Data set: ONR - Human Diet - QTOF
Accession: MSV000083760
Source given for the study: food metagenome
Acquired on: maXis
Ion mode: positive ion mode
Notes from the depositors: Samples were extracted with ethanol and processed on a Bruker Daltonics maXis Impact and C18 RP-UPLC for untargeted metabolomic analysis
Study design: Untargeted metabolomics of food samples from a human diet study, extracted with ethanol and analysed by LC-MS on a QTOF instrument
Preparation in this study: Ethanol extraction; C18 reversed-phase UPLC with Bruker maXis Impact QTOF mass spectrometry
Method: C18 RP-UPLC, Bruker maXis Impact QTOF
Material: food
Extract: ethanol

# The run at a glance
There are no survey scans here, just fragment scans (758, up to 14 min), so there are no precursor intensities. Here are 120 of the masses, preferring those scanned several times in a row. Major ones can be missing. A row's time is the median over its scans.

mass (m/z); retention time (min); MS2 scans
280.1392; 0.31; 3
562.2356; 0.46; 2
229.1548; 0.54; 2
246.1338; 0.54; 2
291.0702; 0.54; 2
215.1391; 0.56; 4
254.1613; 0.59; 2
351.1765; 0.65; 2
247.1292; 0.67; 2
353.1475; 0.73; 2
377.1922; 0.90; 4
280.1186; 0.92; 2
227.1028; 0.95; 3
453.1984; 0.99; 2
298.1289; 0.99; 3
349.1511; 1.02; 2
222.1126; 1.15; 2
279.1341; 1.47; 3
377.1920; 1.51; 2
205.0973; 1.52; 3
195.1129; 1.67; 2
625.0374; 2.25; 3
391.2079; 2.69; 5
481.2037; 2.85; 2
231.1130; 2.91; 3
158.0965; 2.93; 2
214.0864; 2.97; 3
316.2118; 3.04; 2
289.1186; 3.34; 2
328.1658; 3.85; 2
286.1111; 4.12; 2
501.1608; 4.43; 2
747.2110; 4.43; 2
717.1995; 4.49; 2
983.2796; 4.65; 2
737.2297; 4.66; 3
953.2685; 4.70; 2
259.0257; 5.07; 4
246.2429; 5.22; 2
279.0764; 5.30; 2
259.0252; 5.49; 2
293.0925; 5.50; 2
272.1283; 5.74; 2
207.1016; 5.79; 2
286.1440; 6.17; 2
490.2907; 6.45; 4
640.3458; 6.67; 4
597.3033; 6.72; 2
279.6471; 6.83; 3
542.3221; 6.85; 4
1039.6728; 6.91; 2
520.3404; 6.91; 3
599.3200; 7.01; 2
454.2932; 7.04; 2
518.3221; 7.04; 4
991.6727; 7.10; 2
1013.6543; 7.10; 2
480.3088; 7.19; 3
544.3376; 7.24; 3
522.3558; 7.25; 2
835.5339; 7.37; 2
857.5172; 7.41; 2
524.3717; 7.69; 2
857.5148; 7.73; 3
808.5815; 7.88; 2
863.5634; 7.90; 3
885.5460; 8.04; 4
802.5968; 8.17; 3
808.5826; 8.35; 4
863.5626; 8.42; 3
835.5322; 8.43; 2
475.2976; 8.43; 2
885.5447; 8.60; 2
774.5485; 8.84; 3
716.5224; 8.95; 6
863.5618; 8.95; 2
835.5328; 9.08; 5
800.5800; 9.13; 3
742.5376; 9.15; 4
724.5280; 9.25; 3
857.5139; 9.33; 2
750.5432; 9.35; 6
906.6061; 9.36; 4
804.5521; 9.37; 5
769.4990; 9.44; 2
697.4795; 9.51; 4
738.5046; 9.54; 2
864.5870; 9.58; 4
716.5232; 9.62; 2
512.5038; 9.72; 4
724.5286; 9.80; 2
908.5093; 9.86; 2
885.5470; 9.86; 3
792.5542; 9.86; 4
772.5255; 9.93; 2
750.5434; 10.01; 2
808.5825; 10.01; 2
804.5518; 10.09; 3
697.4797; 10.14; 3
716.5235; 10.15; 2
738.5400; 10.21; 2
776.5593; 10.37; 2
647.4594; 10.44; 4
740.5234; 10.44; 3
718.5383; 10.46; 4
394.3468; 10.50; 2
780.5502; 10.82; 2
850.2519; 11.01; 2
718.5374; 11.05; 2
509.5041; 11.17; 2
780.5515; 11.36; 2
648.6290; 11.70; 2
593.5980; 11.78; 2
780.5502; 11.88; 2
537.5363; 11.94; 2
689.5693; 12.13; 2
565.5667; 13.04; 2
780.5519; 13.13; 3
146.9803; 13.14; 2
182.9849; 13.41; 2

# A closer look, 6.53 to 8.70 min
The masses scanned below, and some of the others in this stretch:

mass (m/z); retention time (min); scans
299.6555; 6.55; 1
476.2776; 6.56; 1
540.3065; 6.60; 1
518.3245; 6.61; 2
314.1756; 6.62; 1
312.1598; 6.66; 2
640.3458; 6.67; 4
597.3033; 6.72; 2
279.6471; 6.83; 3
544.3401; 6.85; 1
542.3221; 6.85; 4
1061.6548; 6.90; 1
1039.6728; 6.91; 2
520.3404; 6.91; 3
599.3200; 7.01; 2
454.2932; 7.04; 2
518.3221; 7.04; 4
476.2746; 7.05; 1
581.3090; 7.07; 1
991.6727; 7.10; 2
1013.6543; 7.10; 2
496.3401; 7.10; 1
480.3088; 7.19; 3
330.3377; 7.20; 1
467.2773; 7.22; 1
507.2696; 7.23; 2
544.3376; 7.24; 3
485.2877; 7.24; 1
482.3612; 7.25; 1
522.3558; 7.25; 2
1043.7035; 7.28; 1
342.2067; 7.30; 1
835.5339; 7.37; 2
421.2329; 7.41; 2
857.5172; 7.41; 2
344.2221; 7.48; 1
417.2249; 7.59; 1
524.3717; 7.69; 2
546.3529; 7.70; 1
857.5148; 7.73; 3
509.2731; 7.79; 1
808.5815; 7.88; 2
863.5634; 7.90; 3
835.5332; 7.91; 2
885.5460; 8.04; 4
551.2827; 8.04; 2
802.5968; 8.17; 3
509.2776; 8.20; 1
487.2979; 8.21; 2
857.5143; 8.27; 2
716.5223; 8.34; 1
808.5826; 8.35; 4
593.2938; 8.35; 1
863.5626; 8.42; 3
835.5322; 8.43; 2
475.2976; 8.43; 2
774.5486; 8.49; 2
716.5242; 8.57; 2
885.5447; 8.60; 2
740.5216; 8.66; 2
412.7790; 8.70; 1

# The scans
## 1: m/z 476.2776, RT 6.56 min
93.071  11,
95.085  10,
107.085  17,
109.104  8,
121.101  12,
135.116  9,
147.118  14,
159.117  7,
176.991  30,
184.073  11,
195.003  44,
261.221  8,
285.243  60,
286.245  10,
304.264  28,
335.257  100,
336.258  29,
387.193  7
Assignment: Best ion formula, uncertain: C23H43NO7P+. (p = 0.83). Likely class: Glycerophospholipids. This scan alone may not settle the call.
Peaks: 387.193 C19H32O6P+; 335.257 C21H35O3+; 304.264 C20H34NO+; 285.243 C17H33O3+; 261.221 C18H29O+; 184.073 C5H15NO4P+; 159.117 C12H15+; 147.118 C11H15+; 135.116 C10H15+; 121.101 C9H13+; 107.085 C8H11+; 95.085 C7H11+

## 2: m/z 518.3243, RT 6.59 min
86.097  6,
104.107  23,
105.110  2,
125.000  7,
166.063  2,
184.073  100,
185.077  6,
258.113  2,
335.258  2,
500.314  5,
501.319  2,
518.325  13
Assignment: Level 3: LPC 18:3 | C26H48NO7P | [M+H]+.
Peaks: 518.325 C26H49NO7P+ (precursor); 500.314 C26H47NO6P+; 184.073 C5H15NO4P+; 125.000 C2H6O4P+; 104.107 C5H14NO+; 86.097 C5H12N+

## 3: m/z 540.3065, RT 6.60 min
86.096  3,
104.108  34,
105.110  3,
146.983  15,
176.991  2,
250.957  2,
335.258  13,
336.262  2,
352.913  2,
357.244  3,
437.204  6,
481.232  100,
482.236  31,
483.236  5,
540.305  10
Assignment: Comes out with scan 2, and the two masses fit one molecule, C26H48NO7P, as [M+H]+ there and [M+Na]+ here. So this ion is probably C26H48NNaO7P+.
Peaks: 540.305 C26H48NNaO7P+ (precursor); 481.232 C23H39NaO7P+; 335.258 C21H35O3+; 146.983 C2H5NaO4P+; 104.108 C5H14NO+

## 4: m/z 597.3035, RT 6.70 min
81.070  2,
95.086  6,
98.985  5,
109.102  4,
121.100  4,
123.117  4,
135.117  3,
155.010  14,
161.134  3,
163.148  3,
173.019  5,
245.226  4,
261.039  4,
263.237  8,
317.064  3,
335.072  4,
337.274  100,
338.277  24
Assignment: A weak lead: LPI 18:2, C27H49O12P, [M+H]+. (p = 0.67).
Peaks: 337.274 C21H37O3+; 263.237 C18H31O+; 261.039 C13H9O6+; 155.010 C3H8O5P+; 121.100 C9H13+; 98.985 H4O4P+; 95.086 C7H11+

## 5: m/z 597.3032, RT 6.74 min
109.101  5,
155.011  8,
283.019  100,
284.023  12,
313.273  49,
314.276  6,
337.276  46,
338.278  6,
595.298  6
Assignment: Ion formula C27H50O12P+; adduct and structure open. This scan alone may not settle the call.

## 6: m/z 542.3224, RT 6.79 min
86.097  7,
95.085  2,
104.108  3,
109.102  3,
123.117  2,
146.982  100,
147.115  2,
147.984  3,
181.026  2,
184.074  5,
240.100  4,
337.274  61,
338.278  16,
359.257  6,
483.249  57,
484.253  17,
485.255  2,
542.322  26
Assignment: Likely formula C26H50NO7P ([M+Na]+, ion C26H50NNaO7P+). (p = 1.00). Likely class: Glycerophospholipids.
Peaks: 542.322 C26H50NNaO7P+ (precursor); 483.249 C23H41NaO7P+; 359.257 C21H36NaO3+; 337.274 C21H37O3+; 146.982 C2H5NaO4P+; 86.097 C5H12N+

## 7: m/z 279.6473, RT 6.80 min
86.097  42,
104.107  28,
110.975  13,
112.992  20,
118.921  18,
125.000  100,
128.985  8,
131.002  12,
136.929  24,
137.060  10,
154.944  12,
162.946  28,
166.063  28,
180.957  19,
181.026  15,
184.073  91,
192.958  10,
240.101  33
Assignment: No confident formula. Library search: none.

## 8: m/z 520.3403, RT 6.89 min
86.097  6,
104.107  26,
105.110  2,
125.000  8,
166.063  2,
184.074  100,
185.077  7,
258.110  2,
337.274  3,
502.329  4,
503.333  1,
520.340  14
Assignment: Comes out with scan 6, and together they fit one molecule, C26H50NO7P, as [M+Na]+ there and [M+H]+ here. Lipid: LPC 18:2 (C26H50NO7P, [M+H]+).
Peaks: 520.340 C26H51NO7P+ (precursor); 502.329 C26H49NO6P+; 184.074 C5H15NO4P+; 125.000 C2H6O4P+; 104.107 C5H14NO+; 86.097 C5H12N+

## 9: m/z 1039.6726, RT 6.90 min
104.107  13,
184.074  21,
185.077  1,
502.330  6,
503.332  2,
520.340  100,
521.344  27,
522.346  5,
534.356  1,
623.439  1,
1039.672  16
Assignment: Elutes with scan 8, and the two masses fit one molecule, C26H50NO7P, as [M+H]+ there and [2M+H]+ here. That would make the ion C52H101N2O14P2+.

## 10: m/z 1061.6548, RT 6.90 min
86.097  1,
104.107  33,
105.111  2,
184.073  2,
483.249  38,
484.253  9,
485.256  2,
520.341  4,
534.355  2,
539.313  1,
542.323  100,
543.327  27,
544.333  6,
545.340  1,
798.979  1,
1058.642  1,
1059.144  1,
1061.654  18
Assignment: Comes out with scan 8, and together they fit one molecule, C26H50NO7P, as [M+H]+ there and [2M+Na]+ here. That would make the ion C52H100N2NaO14P2+.

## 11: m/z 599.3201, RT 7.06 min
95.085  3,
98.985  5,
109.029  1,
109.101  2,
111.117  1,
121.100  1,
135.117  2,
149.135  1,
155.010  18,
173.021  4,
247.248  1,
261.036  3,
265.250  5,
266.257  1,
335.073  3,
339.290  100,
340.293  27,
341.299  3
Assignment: Likely formula C27H51O12P ([M+H]+, ion C27H52O12P+). (p = 0.99). Likely class: Glycerophospholipids.
Peaks: 339.290 C21H39O3+; 173.021 C3H10O6P+; 155.010 C3H8O5P+; 98.985 H4O4P+

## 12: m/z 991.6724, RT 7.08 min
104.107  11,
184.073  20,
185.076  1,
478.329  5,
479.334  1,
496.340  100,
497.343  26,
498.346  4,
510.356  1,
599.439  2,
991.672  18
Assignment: Ion formula C48H101N2O14P2+; adduct and structure open. (p = 0.98). Likely class: Glycerophospholipids.
Peaks: 991.672 C48H101N2O14P2+ (precursor); 496.340 C24H51NO7P+; 478.329 C24H49NO6P+; 184.073 C5H15NO4P+; 104.107 C5H14NO+

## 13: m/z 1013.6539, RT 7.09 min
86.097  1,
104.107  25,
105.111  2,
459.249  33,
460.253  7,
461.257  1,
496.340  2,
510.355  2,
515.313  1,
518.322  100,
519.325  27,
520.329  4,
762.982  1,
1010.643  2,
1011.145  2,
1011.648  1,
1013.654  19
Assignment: Ion formula C48H100N2NaO14P2+; adduct and structure open. (p = 0.99). Likely class: Glycerophospholipids.
Peaks: 518.322 C24H50NNaO7P+; 104.107 C5H14NO+

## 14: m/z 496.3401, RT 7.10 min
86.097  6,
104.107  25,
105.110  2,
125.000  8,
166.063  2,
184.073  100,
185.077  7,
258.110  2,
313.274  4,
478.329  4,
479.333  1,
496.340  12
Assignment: LPC 16:0, C24H50NO7P, [M+H]+; lysophosphatidylcholine by its class-specific fragments.
Peaks: 496.340 C24H51NO7P+ (precursor); 478.329 C24H49NO6P+; 313.274 C19H37O3+; 184.073 C5H15NO4P+; 125.000 C2H6O4P+; 104.107 C5H14NO+; 86.097 C5H12N+

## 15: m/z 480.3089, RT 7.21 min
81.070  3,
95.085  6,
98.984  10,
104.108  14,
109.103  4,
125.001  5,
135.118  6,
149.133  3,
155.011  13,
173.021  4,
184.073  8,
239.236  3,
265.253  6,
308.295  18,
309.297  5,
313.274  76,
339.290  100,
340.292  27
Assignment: Ion formula C23H47NO7P+; adduct and structure open. (p = 1.00). Likely class: Glycerophospholipids.
Peaks: 339.290 C21H39O3+; 313.274 C19H37O3+; 308.295 C20H38NO+; 265.253 C18H33O+; 184.073 C5H15NO4P+; 173.021 C3H10O6P+; 155.011 C3H8O5P+; 135.118 C10H15+; 104.108 C5H14NO+; 98.984 H4O4P+; 95.085 C7H11+

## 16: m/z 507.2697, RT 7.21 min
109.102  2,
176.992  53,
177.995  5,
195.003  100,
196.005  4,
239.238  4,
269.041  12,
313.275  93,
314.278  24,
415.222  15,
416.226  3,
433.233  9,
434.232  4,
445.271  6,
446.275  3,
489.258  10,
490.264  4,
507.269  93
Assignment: [M+Na]+ of LPG 16:0, C22H45O9P. (p = 0.91).
Peaks: 507.269 C22H45NaO9P+ (precursor); 489.258 C22H43NaO8P+; 433.233 C19H39NaO7P+; 415.222 C19H37NaO6P+; 313.275 C19H37O3+; 269.041 C6H15NaO8P+; 195.003 C3H9NaO6P+; 176.992 C3H7NaO5P+

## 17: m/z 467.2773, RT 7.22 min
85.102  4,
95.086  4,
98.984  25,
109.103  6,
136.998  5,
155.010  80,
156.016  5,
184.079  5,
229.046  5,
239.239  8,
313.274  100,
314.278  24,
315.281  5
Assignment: Ion formula C22H44O8P+; adduct and structure open. (p = 0.95). Likely class: Glycerophospholipids.
Peaks: 313.274 C19H37O3+; 155.010 C3H8O5P+; 98.984 H4O4P+; 95.086 C7H11+

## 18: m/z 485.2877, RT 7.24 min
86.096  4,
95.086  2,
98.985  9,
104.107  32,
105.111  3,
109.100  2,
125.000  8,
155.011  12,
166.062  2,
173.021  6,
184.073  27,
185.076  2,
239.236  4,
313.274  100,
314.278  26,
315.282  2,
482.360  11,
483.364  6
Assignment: Comes out with scan 16, and together they fit one molecule, C22H45O9P, as [M+Na]+ there and [M+H]+ here. Probably LPG 16:0, C22H45O9P, as [M+H]+. (p = 0.77).
Peaks: 313.274 C19H37O3+; 173.021 C3H10O6P+; 155.011 C3H8O5P+; 125.000 C2H6O4P+; 98.985 H4O4P+

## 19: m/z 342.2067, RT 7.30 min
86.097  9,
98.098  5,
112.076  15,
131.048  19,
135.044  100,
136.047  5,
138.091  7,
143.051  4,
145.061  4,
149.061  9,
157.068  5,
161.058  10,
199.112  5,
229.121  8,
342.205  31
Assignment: Formula candidates: C21H28NO3+, score 0.77. The first would be C21H27NO3 as [M+H]+. If C21H28NO3+: peaks explained: 199.112 C14H15O+, 138.091 C8H12NO+, 135.044 C8H7O2+, 131.048 C9H7O+, 112.076 C6H10NO+, 86.097 C5H12N+. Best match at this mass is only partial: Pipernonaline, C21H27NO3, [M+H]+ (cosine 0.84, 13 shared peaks).

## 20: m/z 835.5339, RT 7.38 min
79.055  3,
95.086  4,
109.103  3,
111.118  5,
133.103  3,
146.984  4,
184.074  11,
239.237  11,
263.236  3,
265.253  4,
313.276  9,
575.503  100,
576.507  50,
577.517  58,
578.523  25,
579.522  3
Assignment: A weak lead: PI 34:2, C43H79O13P, [M+H]+.

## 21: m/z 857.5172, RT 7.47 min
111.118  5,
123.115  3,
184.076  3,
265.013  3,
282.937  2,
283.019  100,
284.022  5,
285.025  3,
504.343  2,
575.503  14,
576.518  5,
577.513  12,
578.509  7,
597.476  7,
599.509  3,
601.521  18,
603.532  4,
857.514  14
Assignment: Appears at about the same time as scan 20, and the two masses fit one molecule, C43H79O13P, as [M+H]+ there and [M+Na]+ here. So this ion is probably C43H79NaO13P+.
Peaks: 857.514 C43H79NaO13P+ (precursor); 601.521 C39H69O4+; 575.503 C37H67O4+; 283.019 C6H13NaO9P+; 111.118 C8H15+

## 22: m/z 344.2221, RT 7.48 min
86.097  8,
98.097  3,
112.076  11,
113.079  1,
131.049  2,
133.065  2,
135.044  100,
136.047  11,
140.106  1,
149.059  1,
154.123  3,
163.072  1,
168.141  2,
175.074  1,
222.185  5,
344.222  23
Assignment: [M+H]+ of Piperolein B (C21H29NO3); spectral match. O=C(CCCCCCC=Cc1ccc2c(c1)OCO2)N1CCCCC1. Compound class: Organoheterocyclic compounds > Benzodioxoles.
Peaks: 344.222 C21H30NO3+ (precursor); 222.185 C14H24NO+; 154.123 C9H16NO+; 140.106 C8H14NO+; 135.044 C8H7O2+; 133.065 C9H9O+; 131.049 C9H7O+; 112.076 C6H10NO+; 98.097 C6H12N+; 86.097 C5H12N+

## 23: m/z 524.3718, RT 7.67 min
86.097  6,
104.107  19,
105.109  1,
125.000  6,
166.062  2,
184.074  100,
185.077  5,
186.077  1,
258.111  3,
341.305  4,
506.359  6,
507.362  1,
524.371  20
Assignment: Lipid: LPC 18:0 (C26H54NO7P, [M+H]+).
Peaks: 524.371 C26H55NO7P+ (precursor); 341.305 C21H41O3+; 184.074 C5H15NO4P+; 125.000 C2H6O4P+; 104.107 C5H14NO+; 86.097 C5H12N+

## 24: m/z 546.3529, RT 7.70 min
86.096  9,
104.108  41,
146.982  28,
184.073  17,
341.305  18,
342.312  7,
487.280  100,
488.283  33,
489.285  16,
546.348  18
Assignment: Elutes with scan 23, and the two masses fit one molecule, C26H54NO7P, as [M+H]+ there and [M+Na]+ here. [M+Na]+ of LPC 18:0, C26H54NO7P; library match, given at the level the spectrum supports. Compound class: lysophosphatidylcholine.
Peaks: 546.348 C26H54NNaO7P+ (precursor); 487.280 C23H45NaO7P+; 341.305 C21H41O3+; 146.982 C2H5NaO4P+; 104.108 C5H14NO+; 86.096 C5H12N+

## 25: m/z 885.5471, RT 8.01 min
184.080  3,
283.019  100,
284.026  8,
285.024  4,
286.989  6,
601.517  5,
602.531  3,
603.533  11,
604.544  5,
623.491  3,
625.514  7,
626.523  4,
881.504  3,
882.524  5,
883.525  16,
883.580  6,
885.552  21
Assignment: Likely formula C45H83O13P ([M+Na]+, ion C45H83NaO13P+). (p = 0.93). Likely class: Glycerophospholipids.
Peaks: 885.552 C45H83NaO13P+ (precursor); 601.517 C37H70NaO4+; 283.019 C6H13NaO9P+

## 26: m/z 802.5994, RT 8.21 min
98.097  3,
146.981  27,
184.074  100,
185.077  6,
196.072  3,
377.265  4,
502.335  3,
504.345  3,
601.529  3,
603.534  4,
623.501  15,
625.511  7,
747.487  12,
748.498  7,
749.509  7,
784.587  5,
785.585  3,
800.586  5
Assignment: Likely formula C44H84NO9P ([M+H]+, ion C44H85NO9P+). (p = 0.86). Likely class: Glycerophospholipids.
Peaks: 784.587 C44H83NO8P+; 623.501 C34H72O7P+; 184.074 C5H15NO4P+

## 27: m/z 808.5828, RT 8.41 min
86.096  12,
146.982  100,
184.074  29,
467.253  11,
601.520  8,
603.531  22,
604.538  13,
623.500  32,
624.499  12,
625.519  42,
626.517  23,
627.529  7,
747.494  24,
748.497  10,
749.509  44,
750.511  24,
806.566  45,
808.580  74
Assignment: Best ion formula, uncertain: C44H84NNaO8P+. (p = 0.52). Likely class: Glycerophospholipids.
Peaks: 808.580 C44H84NNaO8P+ (precursor); 749.509 C41H75NaO8P+; 603.531 C37H72NaO4+; 601.520 C39H69O4+; 467.253 C23H41NaO6P+; 146.982 C2H5NaO4P+; 86.096 C5H12N+

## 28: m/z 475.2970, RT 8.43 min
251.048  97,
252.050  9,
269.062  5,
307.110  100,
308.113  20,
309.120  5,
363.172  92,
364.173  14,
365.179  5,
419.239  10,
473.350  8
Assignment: Likely formula C28H43O4P ([M+H]+, ion C28H44O4P+). (p = 0.90). Likely class: Organic phosphoric acids and derivatives.
Peaks: 363.172 C20H28O4P+; 307.110 C16H20O4P+; 251.048 C12H12O4P+

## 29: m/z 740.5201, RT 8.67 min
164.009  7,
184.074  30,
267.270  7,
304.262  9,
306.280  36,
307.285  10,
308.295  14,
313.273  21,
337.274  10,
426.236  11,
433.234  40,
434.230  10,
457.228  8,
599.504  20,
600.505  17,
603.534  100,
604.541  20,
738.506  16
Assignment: Ion formula C41H75NO8P+; adduct and structure open. (p = 0.98). Likely class: Glycerophospholipids.
Peaks: 603.534 C39H71O4+; 599.504 C39H67O4+; 434.230 C20H37NO7P+; 337.274 C21H37O3+; 313.273 C19H37O3+; 308.295 C20H38NO+; 306.280 C20H36NO+; 184.074 C5H15NO4P+

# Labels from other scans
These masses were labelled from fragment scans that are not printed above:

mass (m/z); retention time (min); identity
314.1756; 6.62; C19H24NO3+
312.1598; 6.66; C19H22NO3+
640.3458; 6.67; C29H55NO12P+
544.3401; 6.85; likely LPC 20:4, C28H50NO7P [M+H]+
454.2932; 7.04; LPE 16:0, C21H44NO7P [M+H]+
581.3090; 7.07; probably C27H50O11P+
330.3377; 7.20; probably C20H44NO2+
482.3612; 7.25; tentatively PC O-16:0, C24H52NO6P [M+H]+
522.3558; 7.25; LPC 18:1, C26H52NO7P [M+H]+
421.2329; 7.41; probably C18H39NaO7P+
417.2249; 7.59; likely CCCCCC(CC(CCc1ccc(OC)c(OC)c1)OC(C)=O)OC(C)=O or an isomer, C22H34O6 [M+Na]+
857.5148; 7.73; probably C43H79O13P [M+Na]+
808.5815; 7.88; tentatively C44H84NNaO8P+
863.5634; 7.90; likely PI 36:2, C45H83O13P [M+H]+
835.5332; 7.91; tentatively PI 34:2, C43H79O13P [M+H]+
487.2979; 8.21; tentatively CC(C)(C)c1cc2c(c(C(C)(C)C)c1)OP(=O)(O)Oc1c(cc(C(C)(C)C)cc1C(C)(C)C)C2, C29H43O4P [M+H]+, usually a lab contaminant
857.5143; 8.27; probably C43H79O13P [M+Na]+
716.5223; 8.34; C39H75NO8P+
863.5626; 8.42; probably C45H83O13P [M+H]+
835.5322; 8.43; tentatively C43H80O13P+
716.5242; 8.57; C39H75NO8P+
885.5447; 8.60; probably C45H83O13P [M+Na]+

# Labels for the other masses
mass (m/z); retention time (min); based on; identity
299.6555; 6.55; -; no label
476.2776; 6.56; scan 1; tentatively C23H43NO7P+
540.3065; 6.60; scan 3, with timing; probably [M+Na]+ of the molecule that gives 518.3245 (LPC 18:3)
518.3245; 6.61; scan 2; LPC 18:3, C26H48NO7P [M+H]+
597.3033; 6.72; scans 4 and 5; tentatively LPI 18:2, C27H49O12P [M+H]+
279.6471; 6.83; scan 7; no label
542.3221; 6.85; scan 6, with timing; probably [M+Na]+ of the molecule that gives 520.3404 (LPC 18:2)
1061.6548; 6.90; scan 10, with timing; probably [2M+Na]+ of the molecule that gives 520.3404 (LPC 18:2)
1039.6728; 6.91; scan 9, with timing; probably [2M+H]+ of the molecule that gives 520.3404 (LPC 18:2)
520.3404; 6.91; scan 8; LPC 18:2, C26H50NO7P [M+H]+
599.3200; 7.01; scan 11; probably C27H51O12P [M+H]+
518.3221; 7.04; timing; probably [M+Na]+ of the molecule that gives 496.3401 (LPC 16:0)
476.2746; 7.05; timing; probably [M+Na]+ of the molecule that gives 454.2932 (LPE 16:0)
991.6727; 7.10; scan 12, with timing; probably [2M+H]+ of the molecule that gives 496.3401 (LPC 16:0)
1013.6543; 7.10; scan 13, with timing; probably [2M+Na]+ of the molecule that gives 496.3401 (LPC 16:0)
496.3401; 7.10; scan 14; LPC 16:0, C24H50NO7P [M+H]+
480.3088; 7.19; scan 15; C23H47NO7P+
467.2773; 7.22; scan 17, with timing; probably [M+H-H2O]+ of the molecule that gives 485.2877 (likely LPG 16:0)
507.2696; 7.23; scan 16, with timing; probably [M+Na]+ of the molecule that gives 485.2877 (likely LPG 16:0)
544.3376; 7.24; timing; probably [M+Na]+ of the molecule that gives 522.3558 (LPC 18:1)
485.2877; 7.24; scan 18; likely LPG 16:0, C22H45O9P [M+H]+
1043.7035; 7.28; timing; probably [2M+H]+ of the molecule that gives 522.3558 (LPC 18:1)
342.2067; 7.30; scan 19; no label
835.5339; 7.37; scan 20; tentatively PI 34:2, C43H79O13P [M+H]+
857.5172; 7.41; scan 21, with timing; probably [M+Na]+ of the molecule that gives 835.5339 (tentatively PI 34:2)
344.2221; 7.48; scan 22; putatively Piperolein B, C21H29NO3 [M+H]+
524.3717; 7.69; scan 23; LPC 18:0, C26H54NO7P [M+H]+
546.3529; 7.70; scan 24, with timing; probably [M+Na]+ of the molecule that gives 524.3717 (LPC 18:0)
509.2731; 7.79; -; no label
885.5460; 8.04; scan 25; probably C45H83O13P [M+Na]+
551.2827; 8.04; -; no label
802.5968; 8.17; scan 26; probably C44H84NO9P [M+H]+
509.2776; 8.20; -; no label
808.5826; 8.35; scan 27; tentatively C44H84NNaO8P+
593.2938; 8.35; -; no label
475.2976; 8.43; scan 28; probably C28H43O4P [M+H]+
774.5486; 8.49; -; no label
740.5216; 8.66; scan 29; C41H75NO8P+
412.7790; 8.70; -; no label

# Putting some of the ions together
- At 6.61 min, 2 masses probably come from one molecule, LPC 18:3 (C26H48NO7P): 518.3245 [M+H]+ and 540.3065 [M+Na]+.
- At 6.91 min, 4 masses probably come from one molecule, LPC 18:2 (C26H50NO7P): 520.3404 [M+H]+, 542.3221 [M+Na]+, 1039.6728 [2M+H]+ and 1061.6548 [2M+Na]+.
- At 7.04 min, 2 masses probably come from one molecule, LPE 16:0 (C21H44NO7P): 454.2932 [M+H]+ and 476.2746 [M+Na]+.
- At 7.10 min, 4 masses probably come from one molecule, LPC 16:0 (C24H50NO7P): 496.3401 [M+H]+, 518.3221 [M+Na]+, 991.6727 [2M+H]+ and 1013.6543 [2M+Na]+.
- At 7.24 min, 3 masses probably come from one molecule, likely LPG 16:0 (C22H45O9P): 485.2877 [M+H]+, 507.2696 [M+Na]+ and 467.2773 [M+H-H2O]+.
- At 7.25 min, 3 masses probably come from one molecule, LPC 18:1 (C26H52NO7P): 522.3558 [M+H]+, 544.3376 [M+Na]+ and 1043.7035 [2M+H]+.
- At 7.37 min, 2 masses probably come from one molecule, tentatively PI 34:2 (C43H79O13P): 835.5339 [M+H]+ and 857.5172 [M+Na]+.
- At 7.69 min, 2 masses probably come from one molecule, LPC 18:0 (C26H54NO7P): 524.3717 [M+H]+ and 546.3529 [M+Na]+.